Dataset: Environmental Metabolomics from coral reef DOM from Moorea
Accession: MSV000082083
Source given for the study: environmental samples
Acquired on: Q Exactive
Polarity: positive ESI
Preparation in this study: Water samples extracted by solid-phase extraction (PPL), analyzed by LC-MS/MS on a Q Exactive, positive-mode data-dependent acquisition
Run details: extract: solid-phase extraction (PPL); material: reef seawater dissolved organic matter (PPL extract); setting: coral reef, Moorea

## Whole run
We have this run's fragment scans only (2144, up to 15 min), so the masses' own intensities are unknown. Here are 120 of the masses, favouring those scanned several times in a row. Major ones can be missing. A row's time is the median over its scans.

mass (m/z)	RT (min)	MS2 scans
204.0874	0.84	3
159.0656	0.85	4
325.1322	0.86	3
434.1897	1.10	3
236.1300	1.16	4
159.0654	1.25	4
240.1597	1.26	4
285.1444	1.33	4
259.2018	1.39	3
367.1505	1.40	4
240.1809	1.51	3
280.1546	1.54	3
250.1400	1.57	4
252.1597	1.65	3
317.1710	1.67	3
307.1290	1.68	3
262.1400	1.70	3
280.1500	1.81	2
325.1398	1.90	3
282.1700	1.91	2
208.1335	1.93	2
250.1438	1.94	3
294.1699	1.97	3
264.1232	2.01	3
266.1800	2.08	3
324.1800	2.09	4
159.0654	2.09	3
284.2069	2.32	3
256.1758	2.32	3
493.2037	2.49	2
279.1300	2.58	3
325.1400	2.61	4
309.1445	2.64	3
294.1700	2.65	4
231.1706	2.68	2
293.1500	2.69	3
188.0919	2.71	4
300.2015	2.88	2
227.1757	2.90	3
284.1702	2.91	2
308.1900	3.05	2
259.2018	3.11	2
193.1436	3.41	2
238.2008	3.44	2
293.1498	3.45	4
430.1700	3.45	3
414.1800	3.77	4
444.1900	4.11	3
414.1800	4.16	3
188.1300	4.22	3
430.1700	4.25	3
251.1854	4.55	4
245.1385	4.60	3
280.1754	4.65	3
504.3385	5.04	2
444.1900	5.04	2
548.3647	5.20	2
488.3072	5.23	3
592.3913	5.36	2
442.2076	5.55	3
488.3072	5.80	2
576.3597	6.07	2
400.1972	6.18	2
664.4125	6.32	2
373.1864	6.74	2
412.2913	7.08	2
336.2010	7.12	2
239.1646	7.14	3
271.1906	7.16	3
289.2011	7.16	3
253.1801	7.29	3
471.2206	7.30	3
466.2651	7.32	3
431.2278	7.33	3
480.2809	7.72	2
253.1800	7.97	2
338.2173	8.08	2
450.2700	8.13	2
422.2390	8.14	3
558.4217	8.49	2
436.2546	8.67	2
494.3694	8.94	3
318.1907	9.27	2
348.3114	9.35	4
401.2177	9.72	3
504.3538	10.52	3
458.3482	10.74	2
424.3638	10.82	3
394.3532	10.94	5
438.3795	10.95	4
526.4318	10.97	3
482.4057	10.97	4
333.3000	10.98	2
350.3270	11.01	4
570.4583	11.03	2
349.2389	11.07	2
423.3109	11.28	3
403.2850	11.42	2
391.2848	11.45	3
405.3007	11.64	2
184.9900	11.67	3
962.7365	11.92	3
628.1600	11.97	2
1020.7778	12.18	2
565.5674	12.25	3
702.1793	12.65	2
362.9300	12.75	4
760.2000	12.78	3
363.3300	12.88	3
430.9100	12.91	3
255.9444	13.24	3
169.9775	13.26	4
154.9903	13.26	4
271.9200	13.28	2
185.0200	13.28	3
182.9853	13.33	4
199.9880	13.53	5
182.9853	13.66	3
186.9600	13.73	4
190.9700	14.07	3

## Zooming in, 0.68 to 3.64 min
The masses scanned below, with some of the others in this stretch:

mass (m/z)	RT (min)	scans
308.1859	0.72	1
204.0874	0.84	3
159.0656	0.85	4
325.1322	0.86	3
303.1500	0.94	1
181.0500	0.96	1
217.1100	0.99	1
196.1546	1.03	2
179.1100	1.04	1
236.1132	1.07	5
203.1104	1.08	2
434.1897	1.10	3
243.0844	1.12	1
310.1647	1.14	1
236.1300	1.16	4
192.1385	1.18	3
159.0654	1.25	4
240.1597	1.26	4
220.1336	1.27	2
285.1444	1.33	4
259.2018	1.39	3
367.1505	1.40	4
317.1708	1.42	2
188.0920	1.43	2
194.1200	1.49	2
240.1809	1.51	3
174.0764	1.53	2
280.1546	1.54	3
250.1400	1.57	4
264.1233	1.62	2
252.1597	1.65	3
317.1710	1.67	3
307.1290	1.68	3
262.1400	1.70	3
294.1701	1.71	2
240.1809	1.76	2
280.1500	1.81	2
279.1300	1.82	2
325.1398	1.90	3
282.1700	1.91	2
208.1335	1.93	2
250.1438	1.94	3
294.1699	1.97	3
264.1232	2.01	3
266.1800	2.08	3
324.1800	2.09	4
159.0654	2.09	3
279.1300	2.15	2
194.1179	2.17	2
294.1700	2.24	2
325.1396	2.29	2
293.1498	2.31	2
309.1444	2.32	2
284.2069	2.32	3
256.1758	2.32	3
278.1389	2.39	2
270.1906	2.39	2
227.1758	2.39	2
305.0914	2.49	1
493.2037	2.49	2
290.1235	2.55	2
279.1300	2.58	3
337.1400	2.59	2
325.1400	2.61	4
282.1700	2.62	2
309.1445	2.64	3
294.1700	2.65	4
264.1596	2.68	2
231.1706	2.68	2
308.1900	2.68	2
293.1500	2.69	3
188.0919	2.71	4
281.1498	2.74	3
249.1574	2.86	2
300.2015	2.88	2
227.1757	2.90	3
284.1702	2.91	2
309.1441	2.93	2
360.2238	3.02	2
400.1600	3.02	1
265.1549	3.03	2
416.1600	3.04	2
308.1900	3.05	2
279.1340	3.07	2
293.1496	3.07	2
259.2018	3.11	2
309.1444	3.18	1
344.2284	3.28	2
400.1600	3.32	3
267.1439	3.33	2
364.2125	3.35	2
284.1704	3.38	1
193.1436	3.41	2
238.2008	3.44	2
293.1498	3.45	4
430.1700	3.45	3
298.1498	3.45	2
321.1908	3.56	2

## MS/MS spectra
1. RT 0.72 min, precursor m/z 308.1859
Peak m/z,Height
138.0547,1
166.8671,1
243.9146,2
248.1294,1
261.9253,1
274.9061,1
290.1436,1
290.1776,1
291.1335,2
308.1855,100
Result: Ion formula probably C17H26NO4+.

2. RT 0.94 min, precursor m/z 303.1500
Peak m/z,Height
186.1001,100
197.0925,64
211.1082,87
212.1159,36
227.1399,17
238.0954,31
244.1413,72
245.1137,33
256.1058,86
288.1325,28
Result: Unassigned.

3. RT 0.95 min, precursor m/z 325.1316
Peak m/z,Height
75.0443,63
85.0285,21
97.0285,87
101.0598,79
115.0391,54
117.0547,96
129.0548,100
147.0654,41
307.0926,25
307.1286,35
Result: Candidate ion formulas, none certain: C15H22N2O4P+, score 0.37; C13H25O7S+, score 0.28. By mass alone: 147.0654 C6H11O4+, 129.0548 C6H9O3+, 117.0547 C5H9O3+, 115.0391 C5H7O3+, 101.0598 C5H9O2+, 97.0285 C5H5O2+, 85.0285 C4H5O2+, 75.0443 C3H7O2+.

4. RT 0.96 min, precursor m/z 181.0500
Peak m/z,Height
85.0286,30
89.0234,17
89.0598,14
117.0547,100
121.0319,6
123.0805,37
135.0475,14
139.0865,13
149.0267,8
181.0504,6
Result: Ion formula probably C9H9O4+. This spectrum alone may not be enough to confirm it.

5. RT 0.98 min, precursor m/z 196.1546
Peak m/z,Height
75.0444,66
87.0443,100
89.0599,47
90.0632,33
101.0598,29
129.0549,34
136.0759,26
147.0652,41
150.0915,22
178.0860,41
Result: Ion formula probably C8H22NO4+.

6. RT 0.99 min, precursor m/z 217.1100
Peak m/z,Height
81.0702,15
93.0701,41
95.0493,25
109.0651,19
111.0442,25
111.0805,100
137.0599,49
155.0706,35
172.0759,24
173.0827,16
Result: By mass alone: 111.0805 C7H11O+, 109.0651 C7H9O+, 95.0493 C6H7O+, 93.0701 C7H9+, 81.0702 C6H9+.

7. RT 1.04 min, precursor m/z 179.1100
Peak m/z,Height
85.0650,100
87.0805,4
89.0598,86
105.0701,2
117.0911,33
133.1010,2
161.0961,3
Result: Candidate ion formulas, none certain: C8H19O2S+, score 0.84. If right, neutral C8H18O2S, [M+H]+. If C8H19O2S+: peaks explained: 117.0911 C6H13O2+, 85.0650 C5H9O+.

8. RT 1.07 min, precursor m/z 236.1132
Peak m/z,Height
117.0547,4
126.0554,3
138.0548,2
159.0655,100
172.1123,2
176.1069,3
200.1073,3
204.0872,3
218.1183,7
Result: [M+NH4]+ of C9H14O6, probably triacetin, CC(=O)OCC(COC(C)=O)OC(C)=O.
Peaks: 117.0547 C5H9O3+ | 159.0655 C7H11O4+
Candidates for C9H14O6 [M+NH4]+, with the chance of each: triacetin, CC(=O)OCC(COC(C)=O)OC(C)=O 0.81 | 1,1-diacetyloxypropan-2-yl acetate, CC(=O)OC(C)C(OC(C)=O)OC(C)=O 0.04 | other 0.15

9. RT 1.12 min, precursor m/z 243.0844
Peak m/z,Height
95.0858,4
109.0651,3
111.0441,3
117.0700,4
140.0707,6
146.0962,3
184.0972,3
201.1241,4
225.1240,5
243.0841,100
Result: Ion formula probably C9H16NaO6+. Another ion of the same compound would help confirm this.

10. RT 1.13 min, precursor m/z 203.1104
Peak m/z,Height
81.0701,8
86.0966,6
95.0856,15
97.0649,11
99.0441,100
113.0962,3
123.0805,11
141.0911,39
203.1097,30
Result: Ion formula probably C10H19O2S+.
Peaks: 81.0701 C6H9+ | 95.0856 C7H11+ | 97.0649 C6H9O+ | 99.0441 C5H7O2+ | 123.0805 C8H11O+ | 141.0911 C8H13O2+ | 203.1097 C10H19O2S+ (precursor)

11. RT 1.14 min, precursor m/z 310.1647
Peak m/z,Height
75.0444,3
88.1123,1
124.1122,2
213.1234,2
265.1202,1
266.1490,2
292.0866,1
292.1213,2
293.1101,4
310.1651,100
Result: Ion formula probably C16H24NO5+. Another ion of the same compound would help confirm this.
Peaks: 75.0444 C3H7O2+ | 88.1123 C5H14N+ | 124.1122 C8H14N+ | 310.1651 C16H24NO5+ (precursor)

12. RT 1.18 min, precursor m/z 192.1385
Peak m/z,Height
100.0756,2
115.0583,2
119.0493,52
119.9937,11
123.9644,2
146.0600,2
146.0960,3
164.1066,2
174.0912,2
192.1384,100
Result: Ion formula C12H18NO+; adduct and structure open. Class: Benzene and substituted derivatives. This scan alone may not settle the call.
Peaks: 100.0756 C5H10NO+ | 119.0493 C8H7O+ | 146.0960 C10H12N+ | 164.1066 C10H14NO+ | 192.1384 C12H18NO+ (precursor)

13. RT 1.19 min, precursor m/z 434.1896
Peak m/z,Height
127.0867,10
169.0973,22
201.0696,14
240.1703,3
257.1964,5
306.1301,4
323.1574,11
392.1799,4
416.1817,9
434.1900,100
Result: Ion C17H32N5O4S2+, likely [M+H]+ of C17H31N5O4S2; structure open. Class: Carboxylic acids and derivatives.
Peaks: 127.0867 C6H11N2O+ | 169.0973 C8H13N2O2+ | 240.1703 C12H22N3O2+ | 306.1301 C12H24N3O2S2+ | 323.1574 C12H27N4O2S2+ | 392.1799 C15H30N5O3S2+ | 434.1900 C17H32N5O4S2+ (precursor)

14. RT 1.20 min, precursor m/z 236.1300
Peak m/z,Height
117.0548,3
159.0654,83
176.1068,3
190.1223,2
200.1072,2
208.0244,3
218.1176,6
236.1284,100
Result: Ion formula probably C13H18NO3+.

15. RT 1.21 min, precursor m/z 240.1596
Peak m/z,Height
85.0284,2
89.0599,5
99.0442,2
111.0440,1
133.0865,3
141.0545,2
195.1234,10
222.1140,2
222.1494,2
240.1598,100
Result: Ion C13H22NO3+, likely [M+H]+ of C13H21NO3; structure open. This scan alone may not settle the call.
Peaks: 85.0284 C4H5O2+ | 99.0442 C5H7O2+ | 111.0440 C6H7O2+ | 141.0545 C7H9O3+ | 222.1494 C13H20NO2+ | 240.1598 C13H22NO3+ (precursor)

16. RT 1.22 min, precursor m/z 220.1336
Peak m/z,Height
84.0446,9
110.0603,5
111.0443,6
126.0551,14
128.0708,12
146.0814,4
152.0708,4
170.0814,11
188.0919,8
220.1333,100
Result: Ion C13H18NO2+, likely [M+H]+ of C13H17NO2; structure open.
Peaks: 84.0446 C4H6NO+ | 110.0603 C6H8NO+ | 111.0443 C6H7O2+ | 126.0551 C6H8NO2+ | 128.0708 C6H10NO2+ | 152.0708 C8H10NO2+ | 220.1333 C13H18NO2+ (precursor)

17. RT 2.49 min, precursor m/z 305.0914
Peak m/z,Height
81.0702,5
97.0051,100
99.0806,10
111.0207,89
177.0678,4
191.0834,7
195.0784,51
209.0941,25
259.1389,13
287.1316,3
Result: Ion formula probably C9H23O7P2+.
Peaks: 81.0702 C6H9+ | 97.0051 CH6O3P+ | 99.0806 C6H11O+ | 111.0207 C2H8O3P+ | 177.0678 C7H14O3P+ | 191.0834 C8H16O3P+ | 195.0784 C7H16O4P+ | 209.0941 C8H18O4P+

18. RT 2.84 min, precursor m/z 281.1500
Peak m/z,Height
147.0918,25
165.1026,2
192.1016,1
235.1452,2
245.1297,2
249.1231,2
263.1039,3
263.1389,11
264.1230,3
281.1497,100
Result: Ion formula C14H21N2O4+; adduct and structure open.
Peaks: 147.0918 C9H11N2+ | 165.1026 C9H13N2O+ | 192.1016 C11H14NO2+ | 235.1452 C13H19N2O2+ | 245.1297 C14H17N2O2+ | 249.1231 C13H17N2O3+ | 263.1389 C14H19N2O3+ | 264.1230 C14H18NO4+ | 281.1497 C14H21N2O4+ (precursor)

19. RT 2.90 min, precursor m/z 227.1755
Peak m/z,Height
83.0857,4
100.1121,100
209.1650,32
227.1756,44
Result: Ion formula C12H23N2O2+; adduct and structure open.
Peaks: 83.0857 C6H11+ | 100.1121 C6H14N+ | 209.1650 C12H21N2O+ | 227.1756 C12H23N2O2+ (precursor)

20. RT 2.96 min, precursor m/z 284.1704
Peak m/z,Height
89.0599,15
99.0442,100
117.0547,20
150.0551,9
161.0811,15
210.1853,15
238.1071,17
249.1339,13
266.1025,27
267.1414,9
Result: Ion C11H26NO7+, likely [M+NH4]+ of C11H22O7; structure open.
Peaks: 89.0599 C4H9O2+ | 99.0442 C5H7O2+ | 117.0547 C5H9O3+ | 150.0551 C8H8NO2+ | 249.1339 C11H21O6+

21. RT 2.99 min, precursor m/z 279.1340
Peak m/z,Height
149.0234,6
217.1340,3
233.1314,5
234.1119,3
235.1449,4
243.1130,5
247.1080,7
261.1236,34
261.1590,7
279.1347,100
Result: Ion formula C14H19N2O4+; adduct and structure open.
Peaks: 149.0234 C8H5O3+ | 217.1340 C13H17N2O+ | 234.1119 C13H16NO3+ | 235.1449 C13H19N2O2+ | 243.1130 C14H15N2O2+ | 247.1080 C13H15N2O3+ | 261.1236 C14H17N2O3+ | 279.1347 C14H19N2O4+ (precursor)

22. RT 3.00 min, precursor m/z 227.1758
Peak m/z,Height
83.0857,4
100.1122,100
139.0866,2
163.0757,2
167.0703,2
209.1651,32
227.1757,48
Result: Ion formula C12H23N2O2+; adduct and structure open.
Peaks: 83.0857 C6H11+ | 100.1122 C6H14N+ | 209.1651 C12H21N2O+ | 227.1757 C12H23N2O2+ (precursor)

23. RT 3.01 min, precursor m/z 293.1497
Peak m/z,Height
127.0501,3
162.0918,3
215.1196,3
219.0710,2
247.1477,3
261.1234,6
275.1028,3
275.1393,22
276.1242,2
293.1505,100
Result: Ion formula C15H21N2O4+; adduct and structure open.
Peaks: 127.0501 C5H7N2O2+ | 162.0918 C10H12NO+ | 261.1234 C14H17N2O3+ | 275.1393 C15H19N2O3+ | 276.1242 C15H18NO4+ | 293.1505 C15H21N2O4+ (precursor)

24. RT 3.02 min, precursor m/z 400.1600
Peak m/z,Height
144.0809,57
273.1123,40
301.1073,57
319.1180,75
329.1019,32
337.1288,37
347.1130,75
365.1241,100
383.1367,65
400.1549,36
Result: Ion formula C18H26NO9+; adduct and structure open.
Peaks: 273.1123 C16H17O4+ | 301.1073 C17H17O5+ | 319.1180 C17H19O6+ | 329.1019 C18H17O6+ | 337.1288 C17H21O7+ | 347.1130 C18H19O7+ | 365.1241 C18H21O8+

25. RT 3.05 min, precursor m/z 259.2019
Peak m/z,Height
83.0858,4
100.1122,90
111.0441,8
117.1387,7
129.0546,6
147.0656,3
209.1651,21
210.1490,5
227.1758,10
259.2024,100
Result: Ion C13H27N2O3+, likely [M+H]+ of C13H26N2O3; structure open.
Peaks: 100.1122 C6H14N+ | 111.0441 C6H7O2+ | 117.1387 C6H17N2+ | 129.0546 C6H9O3+ | 209.1651 C12H21N2O+ | 210.1490 C12H20NO2+ | 227.1758 C12H23N2O2+ | 259.2024 C13H27N2O3+ (precursor)
Candidates for C13H26N2O3 [M+H]+, with the chance of each: methyl 6-(6-aminohexylamino)-6-oxohexanoate, COC(=O)CCCCC(=O)NCCCCCCN 0.45 | 7-(6-aminohexylamino)-7-oxoheptanoic acid, NCCCCCCNC(=O)CCCCCC(=O)O 0.18 | other 0.37

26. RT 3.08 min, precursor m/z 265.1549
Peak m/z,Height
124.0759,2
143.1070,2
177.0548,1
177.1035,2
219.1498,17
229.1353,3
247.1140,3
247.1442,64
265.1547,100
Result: Ion formula C14H21N2O3+; adduct and structure open.
Peaks: 219.1498 C13H19N2O+ | 247.1442 C14H19N2O2+ | 265.1547 C14H21N2O3+ (precursor)

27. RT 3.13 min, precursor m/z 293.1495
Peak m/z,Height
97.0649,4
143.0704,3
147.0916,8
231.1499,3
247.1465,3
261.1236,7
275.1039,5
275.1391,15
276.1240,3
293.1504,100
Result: Ion formula C15H21N2O4+; adduct and structure open.
Peaks: 97.0649 C6H9O+ | 143.0704 C7H11O3+ | 147.0916 C9H11N2+ | 231.1499 C14H19N2O+ | 261.1236 C14H17N2O3+ | 275.1391 C15H19N2O3+ | 276.1240 C15H18NO4+ | 293.1504 C15H21N2O4+ (precursor)

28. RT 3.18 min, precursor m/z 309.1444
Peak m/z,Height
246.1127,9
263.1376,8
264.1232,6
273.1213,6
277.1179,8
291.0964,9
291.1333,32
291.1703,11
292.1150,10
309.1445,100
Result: Ion formula C15H21N2O5+; adduct and structure open.
Peaks: 246.1127 C14H16NO3+ | 264.1232 C14H18NO4+ | 277.1179 C14H17N2O4+ | 291.1333 C15H19N2O4+ | 309.1445 C15H21N2O5+ (precursor)

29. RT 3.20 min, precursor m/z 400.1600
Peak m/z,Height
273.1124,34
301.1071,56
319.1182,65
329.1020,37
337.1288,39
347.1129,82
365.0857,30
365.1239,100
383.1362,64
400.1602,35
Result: Ion formula C18H26NO9+; adduct and structure open.
Peaks: 273.1124 C16H17O4+ | 301.1071 C17H17O5+ | 319.1182 C17H19O6+ | 329.1020 C18H17O6+ | 337.1288 C17H21O7+ | 347.1129 C18H19O7+ | 365.1239 C18H21O8+ | 400.1602 C18H26NO9+ (precursor)

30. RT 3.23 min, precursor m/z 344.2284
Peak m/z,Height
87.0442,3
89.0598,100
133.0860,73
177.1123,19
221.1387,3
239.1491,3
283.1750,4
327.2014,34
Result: Best structure, with high confidence: heptaethylene glycol, OCCOCCOCCOCCOCCOCCOCCO (C14H30O8, [M+NH4]+). Class: Organooxygen compounds.
Peaks: 89.0598 C4H9O2+ (*CCOCCO) | 133.0860 C6H13O3+ (*CCOCCOCCO) | 177.1123 C8H17O4+ (*CCOCCOCCOCCO) | 327.2014 C14H31O8+
Candidates for C14H30O8 [M+NH4]+, with the chance of each: heptaethylene glycol, OCCOCCOCCOCCOCCOCCOCCO 0.96 | other 0.04

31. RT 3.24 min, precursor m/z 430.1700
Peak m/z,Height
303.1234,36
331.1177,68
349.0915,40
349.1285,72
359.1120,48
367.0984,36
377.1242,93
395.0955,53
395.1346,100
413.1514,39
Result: Ion C19H28NO10+, likely [M+NH4]+ of C19H24O10; structure open.
Peaks: 303.1234 C17H19O5+ | 331.1177 C18H19O6+ | 349.0915 C17H17O8+ | 349.1285 C18H21O7+ | 359.1120 C19H19O7+ | 377.1242 C19H21O8+ | 395.1346 C19H23O9+

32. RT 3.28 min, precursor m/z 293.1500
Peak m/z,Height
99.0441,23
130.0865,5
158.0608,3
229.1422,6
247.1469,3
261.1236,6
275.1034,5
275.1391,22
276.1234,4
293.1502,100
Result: Ion formula C15H21N2O4+; adduct and structure open.
Peaks: 99.0441 C5H7O2+ | 130.0865 C6H12NO2+ | 158.0608 C10H8NO+ | 261.1236 C14H17N2O3+ | 275.1391 C15H19N2O3+ | 276.1234 C15H18NO4+ | 293.1502 C15H21N2O4+ (precursor)

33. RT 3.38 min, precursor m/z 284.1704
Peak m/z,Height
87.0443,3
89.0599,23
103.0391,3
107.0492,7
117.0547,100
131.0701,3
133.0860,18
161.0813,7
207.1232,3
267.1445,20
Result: [M+NH4]+ of C11H22O7; best candidate, uncertain: COC(=O)COCCOCCOCCOCCO. Class: Carboxylic acids and derivatives.
Peaks: 89.0599 C4H9O2+ | 107.0492 C7H7O+ | 117.0547 C5H9O3+ | 133.0860 C6H13O3+ | 267.1445 C11H23O7+
Candidates for C11H22O7 [M+NH4]+, with the chance of each: COC(=O)COCCOCCOCCOCCO 0.69 | other 0.31

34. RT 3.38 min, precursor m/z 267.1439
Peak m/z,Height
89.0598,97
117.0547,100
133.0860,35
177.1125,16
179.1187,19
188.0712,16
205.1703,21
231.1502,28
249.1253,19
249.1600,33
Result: Elutes with scan 33, and the two masses fit one molecule, C11H22O7, as [M+NH4]+ there and [M+H]+ here. So this ion is probably C11H23O7+.
Peaks: 89.0598 C4H9O2+ | 117.0547 C5H9O3+ | 133.0860 C6H13O3+ | 177.1125 C8H17O4+

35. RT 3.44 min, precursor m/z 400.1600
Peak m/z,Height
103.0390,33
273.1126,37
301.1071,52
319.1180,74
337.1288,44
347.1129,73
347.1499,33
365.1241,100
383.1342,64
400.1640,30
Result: Ion C18H26NO9+, likely [M+NH4]+ of C18H22O9; structure open.
Peaks: 103.0390 C4H7O3+ | 273.1126 C16H17O4+ | 301.1071 C17H17O5+ | 319.1180 C17H19O6+ | 337.1288 C17H21O7+ | 347.1129 C18H19O7+ | 365.1241 C18H21O8+ | 383.1342 C18H23O9+ | 400.1640 C18H26NO9+ (precursor)

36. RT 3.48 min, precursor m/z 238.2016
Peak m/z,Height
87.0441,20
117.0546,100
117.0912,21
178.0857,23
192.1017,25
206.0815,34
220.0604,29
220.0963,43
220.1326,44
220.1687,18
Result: Ion formula probably C11H28NO4+. This scan alone may not settle the call.

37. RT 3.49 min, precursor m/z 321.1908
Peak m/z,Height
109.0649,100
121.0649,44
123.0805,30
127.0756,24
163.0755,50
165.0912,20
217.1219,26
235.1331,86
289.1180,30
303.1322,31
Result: Candidate ion formulas, none certain: C15H29O7+, score 0.46. By mass alone: 127.0756 C7H11O2+, 121.0649 C8H9O+, 109.0649 C7H9O+.

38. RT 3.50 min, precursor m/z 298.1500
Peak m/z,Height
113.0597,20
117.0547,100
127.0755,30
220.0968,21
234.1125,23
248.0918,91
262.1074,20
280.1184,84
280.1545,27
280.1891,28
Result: Ion formula C11H24NO8+; adduct and structure open. This scan alone may not settle the call.

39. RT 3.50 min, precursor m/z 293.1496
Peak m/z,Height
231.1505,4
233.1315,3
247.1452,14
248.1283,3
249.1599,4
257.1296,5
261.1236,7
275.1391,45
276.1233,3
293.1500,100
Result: Ion formula C15H21N2O4+; adduct and structure open.
Peaks: 247.1452 C14H19N2O2+ | 248.1283 C14H18NO3+ | 249.1599 C14H21N2O2+ | 257.1296 C15H17N2O2+ | 261.1236 C14H17N2O3+ | 275.1391 C15H19N2O3+ | 276.1233 C15H18NO4+ | 293.1500 C15H21N2O4+ (precursor)

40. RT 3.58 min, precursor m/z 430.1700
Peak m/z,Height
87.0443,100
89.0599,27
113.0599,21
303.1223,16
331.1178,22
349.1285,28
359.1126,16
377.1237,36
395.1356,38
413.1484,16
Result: Ion C19H28NO10+, likely [M+NH4]+ of C19H24O10; structure open.
Peaks: 87.0443 C4H7O2+ | 89.0599 C4H9O2+ | 113.0599 C6H9O2+ | 303.1223 C17H19O5+ | 331.1178 C18H19O6+ | 349.1285 C18H21O7+ | 359.1126 C19H19O7+ | 377.1237 C19H21O8+ | 395.1356 C19H23O9+

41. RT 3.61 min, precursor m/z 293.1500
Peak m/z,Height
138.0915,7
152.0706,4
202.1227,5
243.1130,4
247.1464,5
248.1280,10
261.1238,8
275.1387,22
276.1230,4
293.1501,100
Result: Ion C15H21N2O4+, likely [M+H]+ of C15H20N2O4; structure open.
Peaks: 138.0915 C8H12NO+ | 152.0706 C8H10NO2+ | 202.1227 C13H16NO+ | 243.1130 C14H15N2O2+ | 248.1280 C14H18NO3+ | 261.1238 C14H17N2O3+ | 275.1387 C15H19N2O3+ | 276.1230 C15H18NO4+ | 293.1501 C15H21N2O4+ (precursor)
Candidates for C15H20N2O4 [M+H]+, with the chance of each: Bripiodionen, CC(C)C1OC(=C2C(=O)C(CC(N)=O)N=C2O)C=CC1C 0.06 | Epiderstatin, CC1CC(C)C(O)=NC1=CC(=O)CC1CC(=O)N=C(O)C1 0.05 | other 0.89

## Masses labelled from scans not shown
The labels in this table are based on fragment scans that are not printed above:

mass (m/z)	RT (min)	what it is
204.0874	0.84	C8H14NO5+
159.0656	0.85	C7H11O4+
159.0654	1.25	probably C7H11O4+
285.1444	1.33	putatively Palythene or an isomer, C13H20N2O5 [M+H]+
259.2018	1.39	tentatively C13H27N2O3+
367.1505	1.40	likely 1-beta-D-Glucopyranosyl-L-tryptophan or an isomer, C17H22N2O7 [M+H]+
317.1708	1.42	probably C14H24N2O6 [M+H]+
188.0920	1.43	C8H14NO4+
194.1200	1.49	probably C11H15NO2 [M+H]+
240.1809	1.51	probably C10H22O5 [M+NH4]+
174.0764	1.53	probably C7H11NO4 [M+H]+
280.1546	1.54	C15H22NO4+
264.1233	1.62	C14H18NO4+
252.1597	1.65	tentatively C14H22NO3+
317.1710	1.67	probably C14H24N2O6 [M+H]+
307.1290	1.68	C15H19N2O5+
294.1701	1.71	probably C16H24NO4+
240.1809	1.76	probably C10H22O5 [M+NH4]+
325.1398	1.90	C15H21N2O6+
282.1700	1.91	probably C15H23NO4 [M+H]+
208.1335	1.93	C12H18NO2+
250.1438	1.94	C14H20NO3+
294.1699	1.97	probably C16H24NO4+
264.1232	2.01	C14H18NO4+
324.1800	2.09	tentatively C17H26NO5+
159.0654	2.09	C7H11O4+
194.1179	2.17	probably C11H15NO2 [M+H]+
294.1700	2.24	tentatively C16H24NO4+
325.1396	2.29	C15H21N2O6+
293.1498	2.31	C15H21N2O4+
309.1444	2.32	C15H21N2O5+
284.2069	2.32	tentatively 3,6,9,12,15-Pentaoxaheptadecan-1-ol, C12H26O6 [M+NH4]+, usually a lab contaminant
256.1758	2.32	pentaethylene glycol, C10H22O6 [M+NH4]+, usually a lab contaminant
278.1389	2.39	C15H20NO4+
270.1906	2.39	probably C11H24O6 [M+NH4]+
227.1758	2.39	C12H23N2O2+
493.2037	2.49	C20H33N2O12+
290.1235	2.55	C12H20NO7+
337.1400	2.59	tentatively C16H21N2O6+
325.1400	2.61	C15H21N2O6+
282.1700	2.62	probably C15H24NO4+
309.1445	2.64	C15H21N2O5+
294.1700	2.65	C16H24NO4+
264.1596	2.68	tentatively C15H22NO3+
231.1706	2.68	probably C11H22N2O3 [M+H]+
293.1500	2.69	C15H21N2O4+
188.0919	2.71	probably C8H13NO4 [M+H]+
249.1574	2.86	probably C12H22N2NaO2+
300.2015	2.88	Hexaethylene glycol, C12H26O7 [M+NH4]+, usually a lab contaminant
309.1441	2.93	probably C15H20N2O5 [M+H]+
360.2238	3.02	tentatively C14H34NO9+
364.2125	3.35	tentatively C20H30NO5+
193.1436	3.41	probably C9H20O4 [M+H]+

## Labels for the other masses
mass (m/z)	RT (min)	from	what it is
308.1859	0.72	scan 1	tentatively C17H26NO4+
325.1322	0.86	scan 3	unassigned
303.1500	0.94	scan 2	unassigned
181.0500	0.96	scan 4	tentatively C9H9O4+
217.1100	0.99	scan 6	unassigned
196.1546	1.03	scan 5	tentatively C8H22NO4+
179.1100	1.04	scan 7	unassigned
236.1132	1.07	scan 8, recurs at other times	likely triacetin, C9H14O6 [M+NH4]+ (perhaps background, or a peak's tail)
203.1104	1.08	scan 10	tentatively C10H19O2S+
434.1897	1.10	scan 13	probably C17H31N5O4S2 [M+H]+
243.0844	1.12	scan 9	tentatively C9H16NaO6+
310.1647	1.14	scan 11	tentatively C16H24NO5+
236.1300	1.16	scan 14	tentatively C13H18NO3+
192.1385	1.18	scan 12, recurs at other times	probably C12H18NO+ (perhaps background, or a peak's tail)
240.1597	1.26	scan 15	probably C13H21NO3 [M+H]+
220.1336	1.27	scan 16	probably C13H17NO2 [M+H]+
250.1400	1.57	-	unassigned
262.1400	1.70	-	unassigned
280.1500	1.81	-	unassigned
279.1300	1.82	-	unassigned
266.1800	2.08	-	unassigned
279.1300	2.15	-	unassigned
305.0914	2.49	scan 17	tentatively C9H23O7P2+
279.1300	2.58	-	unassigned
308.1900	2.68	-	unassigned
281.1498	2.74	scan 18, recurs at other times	C14H21N2O4+ (perhaps background, or a peak's tail)
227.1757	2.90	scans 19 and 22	C12H23N2O2+
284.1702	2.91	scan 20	probably C11H22O7 [M+NH4]+
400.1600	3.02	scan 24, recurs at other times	C18H26NO9+ (perhaps background, or a peak's tail)
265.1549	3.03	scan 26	C14H21N2O3+
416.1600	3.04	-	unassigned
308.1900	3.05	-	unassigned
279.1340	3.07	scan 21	C14H19N2O4+
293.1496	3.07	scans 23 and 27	C15H21N2O4+
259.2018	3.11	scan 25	probably C13H26N2O3 [M+H]+
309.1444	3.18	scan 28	C15H21N2O5+
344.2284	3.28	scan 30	heptaethylene glycol, C14H30O8 [M+NH4]+, usually a lab contaminant
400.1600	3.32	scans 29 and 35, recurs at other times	probably C18H22O9 [M+NH4]+ (perhaps background, or a peak's tail)
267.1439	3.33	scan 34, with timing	probably [M+H]+ of the molecule that gives 284.1704 (tentatively COC(=O)COCCOCCOCCOCCO), usually a lab contaminant
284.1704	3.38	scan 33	tentatively COC(=O)COCCOCCOCCOCCO, C11H22O7 [M+NH4]+, usually a lab contaminant
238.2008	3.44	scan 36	tentatively C11H28NO4+
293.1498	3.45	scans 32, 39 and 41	probably C15H20N2O4 [M+H]+
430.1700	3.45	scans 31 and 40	probably C19H24O10 [M+NH4]+
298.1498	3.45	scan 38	probably C11H24NO8+
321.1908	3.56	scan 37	unassigned

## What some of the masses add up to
- At 3.38 min, 2 masses probably come from one molecule, tentatively COC(=O)COCCOCCOCCOCCO (C11H22O7), usually a lab contaminant: 284.1704 [M+NH4]+ and 267.1439 [M+H]+.